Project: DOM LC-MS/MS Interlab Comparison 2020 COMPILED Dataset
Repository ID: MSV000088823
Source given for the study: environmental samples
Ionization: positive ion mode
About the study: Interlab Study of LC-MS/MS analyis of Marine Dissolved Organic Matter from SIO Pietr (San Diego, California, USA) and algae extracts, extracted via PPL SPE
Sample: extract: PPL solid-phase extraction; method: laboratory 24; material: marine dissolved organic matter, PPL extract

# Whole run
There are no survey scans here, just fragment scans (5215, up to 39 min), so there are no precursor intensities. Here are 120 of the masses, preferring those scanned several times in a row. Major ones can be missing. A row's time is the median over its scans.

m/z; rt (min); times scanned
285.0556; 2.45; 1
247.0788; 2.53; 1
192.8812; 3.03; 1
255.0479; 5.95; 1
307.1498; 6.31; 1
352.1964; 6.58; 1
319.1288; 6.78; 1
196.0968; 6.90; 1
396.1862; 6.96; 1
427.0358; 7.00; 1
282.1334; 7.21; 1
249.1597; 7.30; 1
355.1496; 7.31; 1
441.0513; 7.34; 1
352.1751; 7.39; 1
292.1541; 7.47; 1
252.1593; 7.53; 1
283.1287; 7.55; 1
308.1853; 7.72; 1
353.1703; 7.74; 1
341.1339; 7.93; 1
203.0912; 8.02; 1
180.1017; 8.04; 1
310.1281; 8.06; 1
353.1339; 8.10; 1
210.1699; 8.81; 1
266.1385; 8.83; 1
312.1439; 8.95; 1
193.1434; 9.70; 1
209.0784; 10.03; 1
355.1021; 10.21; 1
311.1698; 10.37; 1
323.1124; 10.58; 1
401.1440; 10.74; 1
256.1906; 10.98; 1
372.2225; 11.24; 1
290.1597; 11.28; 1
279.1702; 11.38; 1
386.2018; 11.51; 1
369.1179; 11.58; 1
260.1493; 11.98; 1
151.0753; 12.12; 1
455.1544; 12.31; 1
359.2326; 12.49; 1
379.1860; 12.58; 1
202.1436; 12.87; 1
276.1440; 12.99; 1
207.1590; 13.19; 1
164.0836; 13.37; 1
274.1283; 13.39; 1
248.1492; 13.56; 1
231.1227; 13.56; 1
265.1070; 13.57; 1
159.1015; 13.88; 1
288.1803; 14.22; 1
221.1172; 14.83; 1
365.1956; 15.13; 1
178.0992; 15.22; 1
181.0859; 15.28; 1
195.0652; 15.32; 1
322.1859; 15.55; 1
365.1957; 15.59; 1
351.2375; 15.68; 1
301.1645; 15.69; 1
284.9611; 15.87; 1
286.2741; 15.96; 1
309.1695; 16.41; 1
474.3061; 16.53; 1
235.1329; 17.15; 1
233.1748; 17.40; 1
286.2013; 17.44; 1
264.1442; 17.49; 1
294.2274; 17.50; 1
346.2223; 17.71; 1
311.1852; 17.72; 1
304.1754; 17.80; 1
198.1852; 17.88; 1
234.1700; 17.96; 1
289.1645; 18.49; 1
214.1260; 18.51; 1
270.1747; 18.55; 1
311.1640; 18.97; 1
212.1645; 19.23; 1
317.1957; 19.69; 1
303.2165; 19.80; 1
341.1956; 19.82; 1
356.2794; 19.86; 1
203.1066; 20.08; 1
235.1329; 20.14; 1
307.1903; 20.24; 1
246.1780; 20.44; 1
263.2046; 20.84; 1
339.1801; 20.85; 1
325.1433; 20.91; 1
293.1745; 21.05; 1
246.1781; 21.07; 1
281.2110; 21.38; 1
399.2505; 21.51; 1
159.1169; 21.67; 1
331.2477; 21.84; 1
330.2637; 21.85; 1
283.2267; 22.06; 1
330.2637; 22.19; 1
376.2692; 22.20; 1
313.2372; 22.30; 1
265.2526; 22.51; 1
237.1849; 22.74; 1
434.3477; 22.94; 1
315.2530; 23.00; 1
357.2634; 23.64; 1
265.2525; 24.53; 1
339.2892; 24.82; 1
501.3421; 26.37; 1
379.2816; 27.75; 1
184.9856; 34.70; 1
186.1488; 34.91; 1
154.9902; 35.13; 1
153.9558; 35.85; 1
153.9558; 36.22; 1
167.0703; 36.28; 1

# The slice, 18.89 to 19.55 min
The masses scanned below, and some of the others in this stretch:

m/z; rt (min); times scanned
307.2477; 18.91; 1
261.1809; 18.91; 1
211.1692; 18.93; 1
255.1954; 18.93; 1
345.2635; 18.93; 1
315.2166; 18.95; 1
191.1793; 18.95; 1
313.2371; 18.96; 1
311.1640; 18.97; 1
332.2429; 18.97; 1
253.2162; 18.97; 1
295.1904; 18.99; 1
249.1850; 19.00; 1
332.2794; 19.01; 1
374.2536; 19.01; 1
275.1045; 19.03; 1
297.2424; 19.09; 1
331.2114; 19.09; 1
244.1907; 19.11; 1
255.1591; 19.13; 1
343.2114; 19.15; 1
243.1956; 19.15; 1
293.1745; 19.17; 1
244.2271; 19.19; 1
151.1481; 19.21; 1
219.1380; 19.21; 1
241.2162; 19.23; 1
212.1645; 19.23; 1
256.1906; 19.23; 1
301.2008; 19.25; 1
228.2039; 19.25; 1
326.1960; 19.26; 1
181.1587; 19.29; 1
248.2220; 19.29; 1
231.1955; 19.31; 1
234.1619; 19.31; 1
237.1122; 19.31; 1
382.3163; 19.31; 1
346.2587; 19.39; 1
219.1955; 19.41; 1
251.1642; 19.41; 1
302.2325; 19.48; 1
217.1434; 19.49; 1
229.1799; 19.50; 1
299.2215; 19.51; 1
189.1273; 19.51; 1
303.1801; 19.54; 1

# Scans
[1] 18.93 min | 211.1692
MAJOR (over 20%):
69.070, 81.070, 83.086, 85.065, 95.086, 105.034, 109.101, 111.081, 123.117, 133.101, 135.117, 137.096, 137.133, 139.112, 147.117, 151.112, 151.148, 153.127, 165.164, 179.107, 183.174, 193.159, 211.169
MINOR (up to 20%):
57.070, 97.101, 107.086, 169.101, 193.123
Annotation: Composition C13H23O2+; not identified further. Estimated probability 0.99.
Fragment ions: 57.070 = C4H9+; 69.070 = C5H9+; 81.070 = C6H9+; 83.086 = C6H11+; 85.065 = C5H9O+; 95.086 = C7H11+; 97.101 = C7H13+; 107.086 = C8H11+; 109.101 = C8H13+; 111.081 = C7H11O+; 123.117 = C9H15+; 133.101 = C10H13+; 135.117 = C10H15+; 137.096 = C9H13O+; 137.133 = C10H17+; 139.112 = C9H15O+; 147.117 = C11H15+; 151.112 = C10H15O+; 151.148 = C11H19+; 153.127 = C10H17O+; 165.164 = C12H21+; 183.174 = C12H23O+; 193.159 = C13H21O+; 211.169 = precursor

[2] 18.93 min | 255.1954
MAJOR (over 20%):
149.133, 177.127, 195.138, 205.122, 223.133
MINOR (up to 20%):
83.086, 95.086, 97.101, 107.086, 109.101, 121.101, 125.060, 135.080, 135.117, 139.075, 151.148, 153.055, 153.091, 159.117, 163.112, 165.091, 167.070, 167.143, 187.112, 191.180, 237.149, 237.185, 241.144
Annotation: Ion C15H27O3+, likely [M+H]+ of C15H26O3; structure open. Estimated probability 0.77.
Fragment ions: 83.086 = C6H11+; 95.086 = C7H11+; 97.101 = C7H13+; 107.086 = C8H11+; 109.101 = C8H13+; 121.101 = C9H13+; 125.060 = C7H9O2+; 135.080 = C9H11O+; 135.117 = C10H15+; 139.075 = C8H11O2+; 149.133 = C11H17+; 151.148 = C11H19+; 153.091 = C9H13O2+; 159.117 = C12H15+; 167.143 = C11H19O+; 177.127 = C12H17O+; 191.180 = C14H23+; 195.138 = C12H19O2+; 237.185 = C15H25O2+

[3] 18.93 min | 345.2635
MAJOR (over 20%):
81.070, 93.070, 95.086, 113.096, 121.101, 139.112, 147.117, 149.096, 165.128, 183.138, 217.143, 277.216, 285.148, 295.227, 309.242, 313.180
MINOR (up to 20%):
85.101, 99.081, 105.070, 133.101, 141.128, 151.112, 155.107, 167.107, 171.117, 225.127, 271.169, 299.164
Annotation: Ion C19H37O5+, likely [M+H]+ of C19H36O5; structure open. Estimated probability 0.93.
Fragment ions: 81.070 = C6H9+; 85.101 = C6H13+; 93.070 = C7H9+; 95.086 = C7H11+; 99.081 = C6H11O+; 105.070 = C8H9+; 113.096 = C7H13O+; 121.101 = C9H13+; 133.101 = C10H13+; 139.112 = C9H15O+; 141.128 = C9H17O+; 147.117 = C11H15+; 149.096 = C10H13O+; 151.112 = C10H15O+; 155.107 = C9H15O2+; 165.128 = C11H17O+; 167.107 = C10H15O2+; 171.117 = C13H15+; 183.138 = C11H19O2+; 217.143 = C11H21O4+; 277.216 = C18H29O2+; 295.227 = C18H31O3+; 309.242 = C19H33O3+

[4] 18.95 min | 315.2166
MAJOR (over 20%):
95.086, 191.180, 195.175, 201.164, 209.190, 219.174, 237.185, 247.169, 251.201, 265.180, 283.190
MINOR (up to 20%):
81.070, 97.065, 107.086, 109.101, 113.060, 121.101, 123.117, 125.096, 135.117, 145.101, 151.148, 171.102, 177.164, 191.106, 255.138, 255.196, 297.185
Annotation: Ion C17H31O5+, likely [M+H]+ of C17H30O5; structure open. Estimated probability 0.96.
Fragment ions: 81.070 = C6H9+; 95.086 = C7H11+; 97.065 = C6H9O+; 107.086 = C8H11+; 109.101 = C8H13+; 113.060 = C6H9O2+; 121.101 = C9H13+; 123.117 = C9H15+; 125.096 = C8H13O+; 135.117 = C10H15+; 145.101 = C11H13+; 151.148 = C11H19+; 171.102 = C9H15O3+; 177.164 = C13H21+; 191.180 = C14H23+; 195.175 = C13H23O+; 201.164 = C15H21+; 209.190 = C14H25O+; 219.174 = C15H23O+; 237.185 = C15H25O2+; 247.169 = C16H23O2+; 251.201 = C16H27O2+; 255.196 = C15H27O3+; 265.180 = C16H25O3+; 283.190 = C16H27O4+

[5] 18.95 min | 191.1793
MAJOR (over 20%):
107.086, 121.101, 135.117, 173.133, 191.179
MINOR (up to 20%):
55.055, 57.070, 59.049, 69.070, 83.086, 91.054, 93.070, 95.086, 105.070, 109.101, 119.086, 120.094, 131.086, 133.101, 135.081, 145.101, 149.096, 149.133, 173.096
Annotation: Composition C14H23+; not identified further. Estimated probability 1.00.
Fragment ions: 55.055 = C4H7+; 57.070 = C4H9+; 69.070 = C5H9+; 83.086 = C6H11+; 91.054 = C7H7+; 93.070 = C7H9+; 95.086 = C7H11+; 105.070 = C8H9+; 107.086 = C8H11+; 109.101 = C8H13+; 119.086 = C9H11+; 121.101 = C9H13+; 133.101 = C10H13+; 135.117 = C10H15+; 149.133 = C11H17+; 191.179 = precursor

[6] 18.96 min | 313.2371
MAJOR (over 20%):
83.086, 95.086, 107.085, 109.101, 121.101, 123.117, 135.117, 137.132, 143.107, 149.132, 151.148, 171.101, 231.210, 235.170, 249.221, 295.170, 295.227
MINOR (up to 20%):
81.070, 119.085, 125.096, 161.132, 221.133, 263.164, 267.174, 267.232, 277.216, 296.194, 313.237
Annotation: Ion C18H33O4+, likely [M+H]+ of C18H32O4; structure open. Estimated probability 0.79.
Fragment ions: 81.070 = C6H9+; 83.086 = C6H11+; 95.086 = C7H11+; 107.085 = C8H11+; 109.101 = C8H13+; 119.085 = C9H11+; 121.101 = C9H13+; 123.117 = C9H15+; 125.096 = C8H13O+; 135.117 = C10H15+; 137.132 = C10H17+; 143.107 = C8H15O2+; 149.132 = C11H17+; 151.148 = C11H19+; 161.132 = C12H17+; 171.101 = C9H15O3+; 231.210 = C17H27+; 235.170 = C15H23O2+; 249.221 = C17H29O+; 267.232 = C17H31O2+; 277.216 = C18H29O2+; 295.227 = C18H31O3+; 313.237 = precursor

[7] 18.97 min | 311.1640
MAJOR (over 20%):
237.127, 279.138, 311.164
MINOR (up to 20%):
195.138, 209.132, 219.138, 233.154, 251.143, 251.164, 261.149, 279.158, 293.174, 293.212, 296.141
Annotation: Composition C20H23O3+; not identified further. Estimated probability 1.00.
Fragment ions: 195.138 = C12H19O2+; 209.132 = C16H17+; 237.127 = C17H17O+; 251.143 = C18H19O+; 261.149 = C16H21O3+; 279.138 = C19H19O2+; 311.164 = precursor

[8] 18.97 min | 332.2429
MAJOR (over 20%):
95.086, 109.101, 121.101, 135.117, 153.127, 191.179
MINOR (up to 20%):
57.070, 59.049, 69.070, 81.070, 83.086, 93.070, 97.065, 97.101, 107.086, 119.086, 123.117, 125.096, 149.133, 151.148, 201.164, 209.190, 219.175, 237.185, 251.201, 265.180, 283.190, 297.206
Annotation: Composition C17H34NO5+; not identified further. Estimated probability 1.00.
Fragment ions: 57.070 = C4H9+; 69.070 = C5H9+; 83.086 = C6H11+; 93.070 = C7H9+; 95.086 = C7H11+; 97.065 = C6H9O+; 97.101 = C7H13+; 107.086 = C8H11+; 109.101 = C8H13+; 119.086 = C9H11+; 121.101 = C9H13+; 123.117 = C9H15+; 125.096 = C8H13O+; 135.117 = C10H15+; 149.133 = C11H17+; 151.148 = C11H19+; 153.127 = C10H17O+; 191.179 = C14H23+; 201.164 = C15H21+; 209.190 = C14H25O+; 219.175 = C15H23O+; 237.185 = C15H25O2+; 251.201 = C16H27O2+; 265.180 = C16H25O3+; 283.190 = C16H27O4+; 297.206 = C17H29O4+

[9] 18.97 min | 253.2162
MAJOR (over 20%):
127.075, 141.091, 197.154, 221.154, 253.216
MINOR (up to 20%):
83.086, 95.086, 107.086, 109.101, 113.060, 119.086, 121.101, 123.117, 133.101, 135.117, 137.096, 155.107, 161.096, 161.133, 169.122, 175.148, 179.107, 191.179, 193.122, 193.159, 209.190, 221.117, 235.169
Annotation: Composition C16H29O2+; not identified further. Estimated probability 0.91.
Fragment ions: 83.086 = C6H11+; 95.086 = C7H11+; 107.086 = C8H11+; 109.101 = C8H13+; 113.060 = C6H9O2+; 119.086 = C9H11+; 121.101 = C9H13+; 123.117 = C9H15+; 127.075 = C7H11O2+; 133.101 = C10H13+; 135.117 = C10H15+; 137.096 = C9H13O+; 141.091 = C8H13O2+; 155.107 = C9H15O2+; 169.122 = C10H17O2+; 175.148 = C13H19+; 191.179 = C14H23+; 193.159 = C13H21O+; 197.154 = C12H21O2+; 209.190 = C14H25O+; 253.216 = precursor

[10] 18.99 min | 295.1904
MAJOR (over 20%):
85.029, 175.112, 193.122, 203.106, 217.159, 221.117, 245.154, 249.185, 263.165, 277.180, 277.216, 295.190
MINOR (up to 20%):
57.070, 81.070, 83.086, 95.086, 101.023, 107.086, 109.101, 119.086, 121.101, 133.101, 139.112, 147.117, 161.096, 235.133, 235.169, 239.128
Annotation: Composition C17H27O4+; not identified further. Estimated probability 0.99.
Fragment ions: 57.070 = C4H9+; 81.070 = C6H9+; 83.086 = C6H11+; 85.029 = C4H5O2+; 95.086 = C7H11+; 101.023 = C4H5O3+; 107.086 = C8H11+; 109.101 = C8H13+; 119.086 = C9H11+; 121.101 = C9H13+; 133.101 = C10H13+; 139.112 = C9H15O+; 147.117 = C11H15+; 161.096 = C11H13O+; 175.112 = C12H15O+; 193.122 = C12H17O2+; 217.159 = C15H21O+; 221.117 = C13H17O3+; 235.133 = C14H19O3+; 235.169 = C15H23O2+; 239.128 = C13H19O4+; 245.154 = C16H21O2+; 249.185 = C16H25O2+; 263.165 = C16H23O3+; 277.180 = C17H25O3+; 295.190 = precursor

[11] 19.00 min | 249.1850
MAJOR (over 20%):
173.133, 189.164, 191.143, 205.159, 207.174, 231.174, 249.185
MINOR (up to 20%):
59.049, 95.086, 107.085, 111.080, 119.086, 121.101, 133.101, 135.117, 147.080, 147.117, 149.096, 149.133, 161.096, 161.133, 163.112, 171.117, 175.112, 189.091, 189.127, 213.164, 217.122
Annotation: Composition C16H25O2+; not identified further. Estimated probability 1.00.
Fragment ions: 59.049 = C3H7O+; 95.086 = C7H11+; 107.085 = C8H11+; 111.080 = C7H11O+; 119.086 = C9H11+; 121.101 = C9H13+; 133.101 = C10H13+; 135.117 = C10H15+; 147.080 = C10H11O+; 147.117 = C11H15+; 149.096 = C10H13O+; 149.133 = C11H17+; 161.096 = C11H13O+; 161.133 = C12H17+; 163.112 = C11H15O+; 171.117 = C13H15+; 173.133 = C13H17+; 175.112 = C12H15O+; 189.127 = C13H17O+; 189.164 = C14H21+; 191.143 = C13H19O+; 205.159 = C14H21O+; 207.174 = C14H23O+; 213.164 = C16H21+; 231.174 = C16H23O+; 249.185 = precursor

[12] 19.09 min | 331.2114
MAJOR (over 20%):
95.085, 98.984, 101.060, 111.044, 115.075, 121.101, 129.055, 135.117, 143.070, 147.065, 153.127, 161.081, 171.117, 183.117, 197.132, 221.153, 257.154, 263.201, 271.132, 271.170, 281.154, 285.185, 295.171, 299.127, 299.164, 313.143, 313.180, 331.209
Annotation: Ion C17H31O6+, likely [M+H]+ of C17H30O6; structure open. Estimated probability 0.90. Likely class: Fatty Acyls. This scan alone may not settle the call.
Fragment ions: 95.085 = C7H11+; 101.060 = C5H9O2+; 111.044 = C6H7O2+; 115.075 = C6H11O2+; 121.101 = C9H13+; 129.055 = C6H9O3+; 135.117 = C10H15+; 143.070 = C7H11O3+; 147.065 = C6H11O4+; 153.127 = C10H17O+; 161.081 = C7H13O4+; 171.117 = C13H15+; 183.117 = C14H15+; 197.132 = C15H17+; 221.153 = C14H21O2+; 331.209 = precursor

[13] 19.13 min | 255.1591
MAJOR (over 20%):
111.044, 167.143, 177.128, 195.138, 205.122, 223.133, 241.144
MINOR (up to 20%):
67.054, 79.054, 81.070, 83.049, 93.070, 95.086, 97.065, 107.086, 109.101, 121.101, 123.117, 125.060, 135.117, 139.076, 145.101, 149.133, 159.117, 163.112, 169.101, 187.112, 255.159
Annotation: Ion C14H23O4+, likely [M+H]+ of C14H22O4; structure open. Estimated probability 0.81.
Fragment ions: 67.054 = C5H7+; 81.070 = C6H9+; 83.049 = C5H7O+; 93.070 = C7H9+; 95.086 = C7H11+; 97.065 = C6H9O+; 107.086 = C8H11+; 111.044 = C6H7O2+; 121.101 = C9H13+; 123.117 = C9H15+; 125.060 = C7H9O2+; 135.117 = C10H15+; 139.076 = C8H11O2+; 145.101 = C11H13+; 149.133 = C11H17+; 159.117 = C12H15+; 167.143 = C11H19O+; 169.101 = C13H13+; 177.128 = C12H17O+; 187.112 = C13H15O+; 195.138 = C12H19O2+; 205.122 = C13H17O2+; 223.133 = C13H19O3+; 241.144 = C13H21O4+; 255.159 = precursor

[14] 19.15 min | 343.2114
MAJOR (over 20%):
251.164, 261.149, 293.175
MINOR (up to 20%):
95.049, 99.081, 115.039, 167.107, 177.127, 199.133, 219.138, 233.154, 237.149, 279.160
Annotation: Composition C18H31O6+; not identified further. Estimated probability 1.00.
Fragment ions: 95.049 = C6H7O+; 99.081 = C6H11O+; 115.039 = C5H7O3+; 167.107 = C10H15O2+; 199.133 = C11H19O3+; 233.154 = C15H21O2+; 237.149 = C14H21O3+; 251.164 = C15H23O3+; 261.149 = C16H21O3+; 279.160 = C16H23O4+; 293.175 = C17H25O4+

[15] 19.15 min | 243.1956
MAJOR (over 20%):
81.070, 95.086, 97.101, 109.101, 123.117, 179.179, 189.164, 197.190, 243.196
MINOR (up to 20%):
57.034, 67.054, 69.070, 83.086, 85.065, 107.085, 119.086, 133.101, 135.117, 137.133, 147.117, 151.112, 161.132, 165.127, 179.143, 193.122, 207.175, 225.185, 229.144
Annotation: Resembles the [M+H]+ spectrum of 12-Hydroxy lauric acid (O=C(O)CCCCCCCCCCCO, m/z 217.1798); the precursor differs by +C2H2. (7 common, 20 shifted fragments) Likely C14H26O3, observed as [M+H]+. The scaffold is a hypothesis.
Fragment ions: 57.034 = C3H5O+; 67.054 = C5H7+; 69.070 = C5H9+; 81.070 = C6H9+; 83.086 = C6H11+; 85.065 = C5H9O+; 95.086 = C7H11+; 97.101 = C7H13+; 107.085 = C8H11+; 109.101 = C8H13+; 119.086 = C9H11+; 123.117 = C9H15+; 133.101 = C10H13+; 137.133 = C10H17+; 147.117 = C11H15+; 161.132 = C12H17+; 165.127 = C11H17O+; 189.164 = C14H21+; 207.175 = C14H23O+; 225.185 = C14H25O2+; 243.196 = precursor

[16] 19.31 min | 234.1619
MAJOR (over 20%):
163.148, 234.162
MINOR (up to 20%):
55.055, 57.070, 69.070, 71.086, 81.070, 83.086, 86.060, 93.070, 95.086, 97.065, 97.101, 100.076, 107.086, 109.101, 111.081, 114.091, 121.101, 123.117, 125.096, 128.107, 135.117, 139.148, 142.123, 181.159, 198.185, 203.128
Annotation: Ion formula probably C12H25ClNO+. Estimated probability 0.79.
Fragment ions: 55.055 = C4H7+; 57.070 = C4H9+; 69.070 = C5H9+; 71.086 = C5H11+; 81.070 = C6H9+; 83.086 = C6H11+; 86.060 = C4H8NO+; 93.070 = C7H9+; 95.086 = C7H11+; 97.065 = C6H9O+; 97.101 = C7H13+; 100.076 = C5H10NO+; 107.086 = C8H11+; 109.101 = C8H13+; 111.081 = C7H11O+; 114.091 = C6H12NO+; 121.101 = C9H13+; 123.117 = C9H15+; 125.096 = C8H13O+; 128.107 = C7H14NO+; 139.148 = C10H19+; 142.123 = C8H16NO+; 198.185 = C12H24NO+; 234.162 = precursor

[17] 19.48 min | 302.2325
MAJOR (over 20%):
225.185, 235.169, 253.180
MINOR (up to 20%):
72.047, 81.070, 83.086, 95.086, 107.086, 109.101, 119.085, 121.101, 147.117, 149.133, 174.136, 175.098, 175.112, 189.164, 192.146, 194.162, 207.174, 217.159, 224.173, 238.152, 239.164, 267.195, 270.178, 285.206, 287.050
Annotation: Composition C16H32NO4+; not identified further. Estimated probability 1.00.
Fragment ions: 81.070 = C6H9+; 83.086 = C6H11+; 95.086 = C7H11+; 107.086 = C8H11+; 109.101 = C8H13+; 119.085 = C9H11+; 121.101 = C9H13+; 147.117 = C11H15+; 149.133 = C11H17+; 189.164 = C14H21+; 207.174 = C14H23O+; 217.159 = C15H21O+; 225.185 = C14H25O2+; 235.169 = C15H23O2+; 239.164 = C14H23O3+; 253.180 = C15H25O3+; 267.195 = C16H27O3+; 285.206 = C16H29O4+

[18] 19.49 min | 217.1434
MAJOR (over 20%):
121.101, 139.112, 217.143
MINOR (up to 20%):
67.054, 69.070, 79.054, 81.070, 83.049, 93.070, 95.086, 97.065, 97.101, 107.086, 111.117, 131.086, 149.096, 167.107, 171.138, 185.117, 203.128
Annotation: [M+H]+, C11H20O4, COC(=O)CCCCCCCCC(=O)O, 10-Methoxy-10-oxodecanoic acid [level 2] In shorthand, FA 10:1;O2 methyl ester. Class: Organic acids and derivatives / Hydroxy acids and derivatives.
Fragment ions: 67.054 = C5H7+; 69.070 = C5H9+; 79.054 = C6H7+; 81.070 = C6H9+; 83.049 = C5H7O+; 93.070 = C7H9+; 95.086 = C7H11+; 97.065 = C6H9O+; 97.101 = C7H13+; 107.086 = C8H11+; 111.117 = C8H15+; 121.101 = C9H13+; 131.086 = C10H11+; 139.112 = C9H15O+; 149.096 = C10H13O+; 167.107 = C10H15O2+; 171.138 = C10H19O2+; 185.117 = C10H17O3+; 203.128 = C10H19O4+; 217.143 = precursor

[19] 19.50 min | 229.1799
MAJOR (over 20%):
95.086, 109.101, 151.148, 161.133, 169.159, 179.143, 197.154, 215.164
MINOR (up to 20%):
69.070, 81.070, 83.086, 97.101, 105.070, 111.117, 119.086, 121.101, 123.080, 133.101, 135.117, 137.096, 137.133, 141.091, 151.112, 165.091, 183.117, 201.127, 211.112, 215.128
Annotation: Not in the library, but it fragments like FA 12:1;O offset by +14.0157 = +CH2. (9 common, 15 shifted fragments) Ion C13H25O3+, neutral C13H24O3. The scaffold is a hypothesis.
Fragment ions: 69.070 = C5H9+; 81.070 = C6H9+; 83.086 = C6H11+; 95.086 = C7H11+; 97.101 = C7H13+; 105.070 = C8H9+; 109.101 = C8H13+; 111.117 = C8H15+; 119.086 = C9H11+; 121.101 = C9H13+; 123.080 = C8H11O+; 133.101 = C10H13+; 135.117 = C10H15+; 137.133 = C10H17+; 141.091 = C8H13O2+; 151.112 = C10H15O+; 151.148 = C11H19+; 161.133 = C12H17+; 169.159 = C11H21O+; 179.143 = C12H19O+; 197.154 = C12H21O2+

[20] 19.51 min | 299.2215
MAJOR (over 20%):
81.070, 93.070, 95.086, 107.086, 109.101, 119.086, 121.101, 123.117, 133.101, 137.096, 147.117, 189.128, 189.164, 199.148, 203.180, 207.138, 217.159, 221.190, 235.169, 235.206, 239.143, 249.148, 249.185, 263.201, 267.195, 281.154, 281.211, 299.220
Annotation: Ion C17H31O4+, likely [M+H]+ of C17H30O4; structure open. Estimated probability 0.85.
Fragment ions: 81.070 = C6H9+; 93.070 = C7H9+; 95.086 = C7H11+; 107.086 = C8H11+; 109.101 = C8H13+; 119.086 = C9H11+; 121.101 = C9H13+; 123.117 = C9H15+; 133.101 = C10H13+; 137.096 = C9H13O+; 147.117 = C11H15+; 189.164 = C14H21+; 199.148 = C15H19+; 203.180 = C15H23+; 217.159 = C15H21O+; 221.190 = C15H25O+; 235.169 = C15H23O2+; 235.206 = C16H27O+; 249.185 = C16H25O2+; 263.201 = C17H27O2+; 267.195 = C16H27O3+; 281.211 = C17H29O3+; 299.220 = precursor

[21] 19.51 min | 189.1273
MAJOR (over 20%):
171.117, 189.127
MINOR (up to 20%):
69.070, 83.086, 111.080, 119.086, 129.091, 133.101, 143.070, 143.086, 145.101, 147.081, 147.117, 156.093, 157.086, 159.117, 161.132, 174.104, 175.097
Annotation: Composition C13H17O+; not identified further. Estimated probability 1.00.
Fragment ions: 83.086 = C6H11+; 111.080 = C7H11O+; 133.101 = C10H13+; 143.086 = C11H11+; 145.101 = C11H13+; 147.081 = C10H11O+; 147.117 = C11H15+; 156.093 = C12H12+•; 159.117 = C12H15+; 161.132 = C12H17+; 171.117 = C13H15+; 189.127 = precursor

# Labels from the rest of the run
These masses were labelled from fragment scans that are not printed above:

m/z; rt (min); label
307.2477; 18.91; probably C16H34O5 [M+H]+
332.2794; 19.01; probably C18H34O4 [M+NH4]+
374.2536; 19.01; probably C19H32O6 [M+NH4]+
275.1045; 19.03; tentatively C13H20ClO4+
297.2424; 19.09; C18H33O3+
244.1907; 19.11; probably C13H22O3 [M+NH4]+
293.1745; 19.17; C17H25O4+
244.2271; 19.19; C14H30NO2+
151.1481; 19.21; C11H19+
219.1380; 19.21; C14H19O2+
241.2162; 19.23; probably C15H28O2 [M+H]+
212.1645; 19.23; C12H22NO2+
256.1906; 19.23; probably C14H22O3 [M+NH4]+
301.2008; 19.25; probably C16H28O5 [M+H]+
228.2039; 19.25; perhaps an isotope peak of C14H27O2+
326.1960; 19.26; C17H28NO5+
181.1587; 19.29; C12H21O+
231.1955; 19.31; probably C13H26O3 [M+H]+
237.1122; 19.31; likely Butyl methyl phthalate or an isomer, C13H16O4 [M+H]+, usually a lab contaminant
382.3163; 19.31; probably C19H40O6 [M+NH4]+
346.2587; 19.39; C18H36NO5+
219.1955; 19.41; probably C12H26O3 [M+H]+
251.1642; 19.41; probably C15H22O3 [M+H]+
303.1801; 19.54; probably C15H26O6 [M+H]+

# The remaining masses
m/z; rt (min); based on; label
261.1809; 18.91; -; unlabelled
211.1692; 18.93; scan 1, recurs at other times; C13H23O2+ (perhaps background, or a peak's tail)
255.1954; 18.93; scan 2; probably C15H26O3 [M+H]+
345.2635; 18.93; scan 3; probably C19H36O5 [M+H]+
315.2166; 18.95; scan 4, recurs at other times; probably C17H30O5 [M+H]+ (perhaps background, or a peak's tail)
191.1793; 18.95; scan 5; C14H23+
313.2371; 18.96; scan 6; probably C18H32O4 [M+H]+
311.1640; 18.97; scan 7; C20H23O3+
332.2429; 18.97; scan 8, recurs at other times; C17H34NO5+ (perhaps background, or a peak's tail)
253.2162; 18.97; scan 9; C16H29O2+
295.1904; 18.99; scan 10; C17H27O4+
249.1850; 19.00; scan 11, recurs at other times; C16H25O2+ (perhaps background, or a peak's tail)
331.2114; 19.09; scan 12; probably C17H30O6 [M+H]+
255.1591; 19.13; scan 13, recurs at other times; probably C14H22O4 [M+H]+ (perhaps background, or a peak's tail)
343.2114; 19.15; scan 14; C18H31O6+
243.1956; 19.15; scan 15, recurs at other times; probably C14H26O3 [M+H]+ (perhaps background, or a peak's tail)
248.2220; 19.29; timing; probably [M+NH4]+ of the molecule that gives 231.1955 (C13H26O3)
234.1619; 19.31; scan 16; tentatively C12H25ClNO+
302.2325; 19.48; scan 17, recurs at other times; C16H32NO4+ (perhaps background, or a peak's tail)
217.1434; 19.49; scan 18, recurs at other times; putatively 10-Methoxy-10-oxodecanoic acid, C11H20O4 [M+H]+, usually a lab contaminant (perhaps background, or a peak's tail)
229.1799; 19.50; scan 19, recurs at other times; C13H25O3+ (perhaps background, or a peak's tail)
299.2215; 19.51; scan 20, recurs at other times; probably C17H30O4 [M+H]+ (perhaps background, or a peak's tail)
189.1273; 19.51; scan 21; C13H17O+

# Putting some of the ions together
- At 19.31 min, 2 masses probably come from one molecule, C13H26O3: 231.1955 [M+H]+ and 248.2220 [M+NH4]+.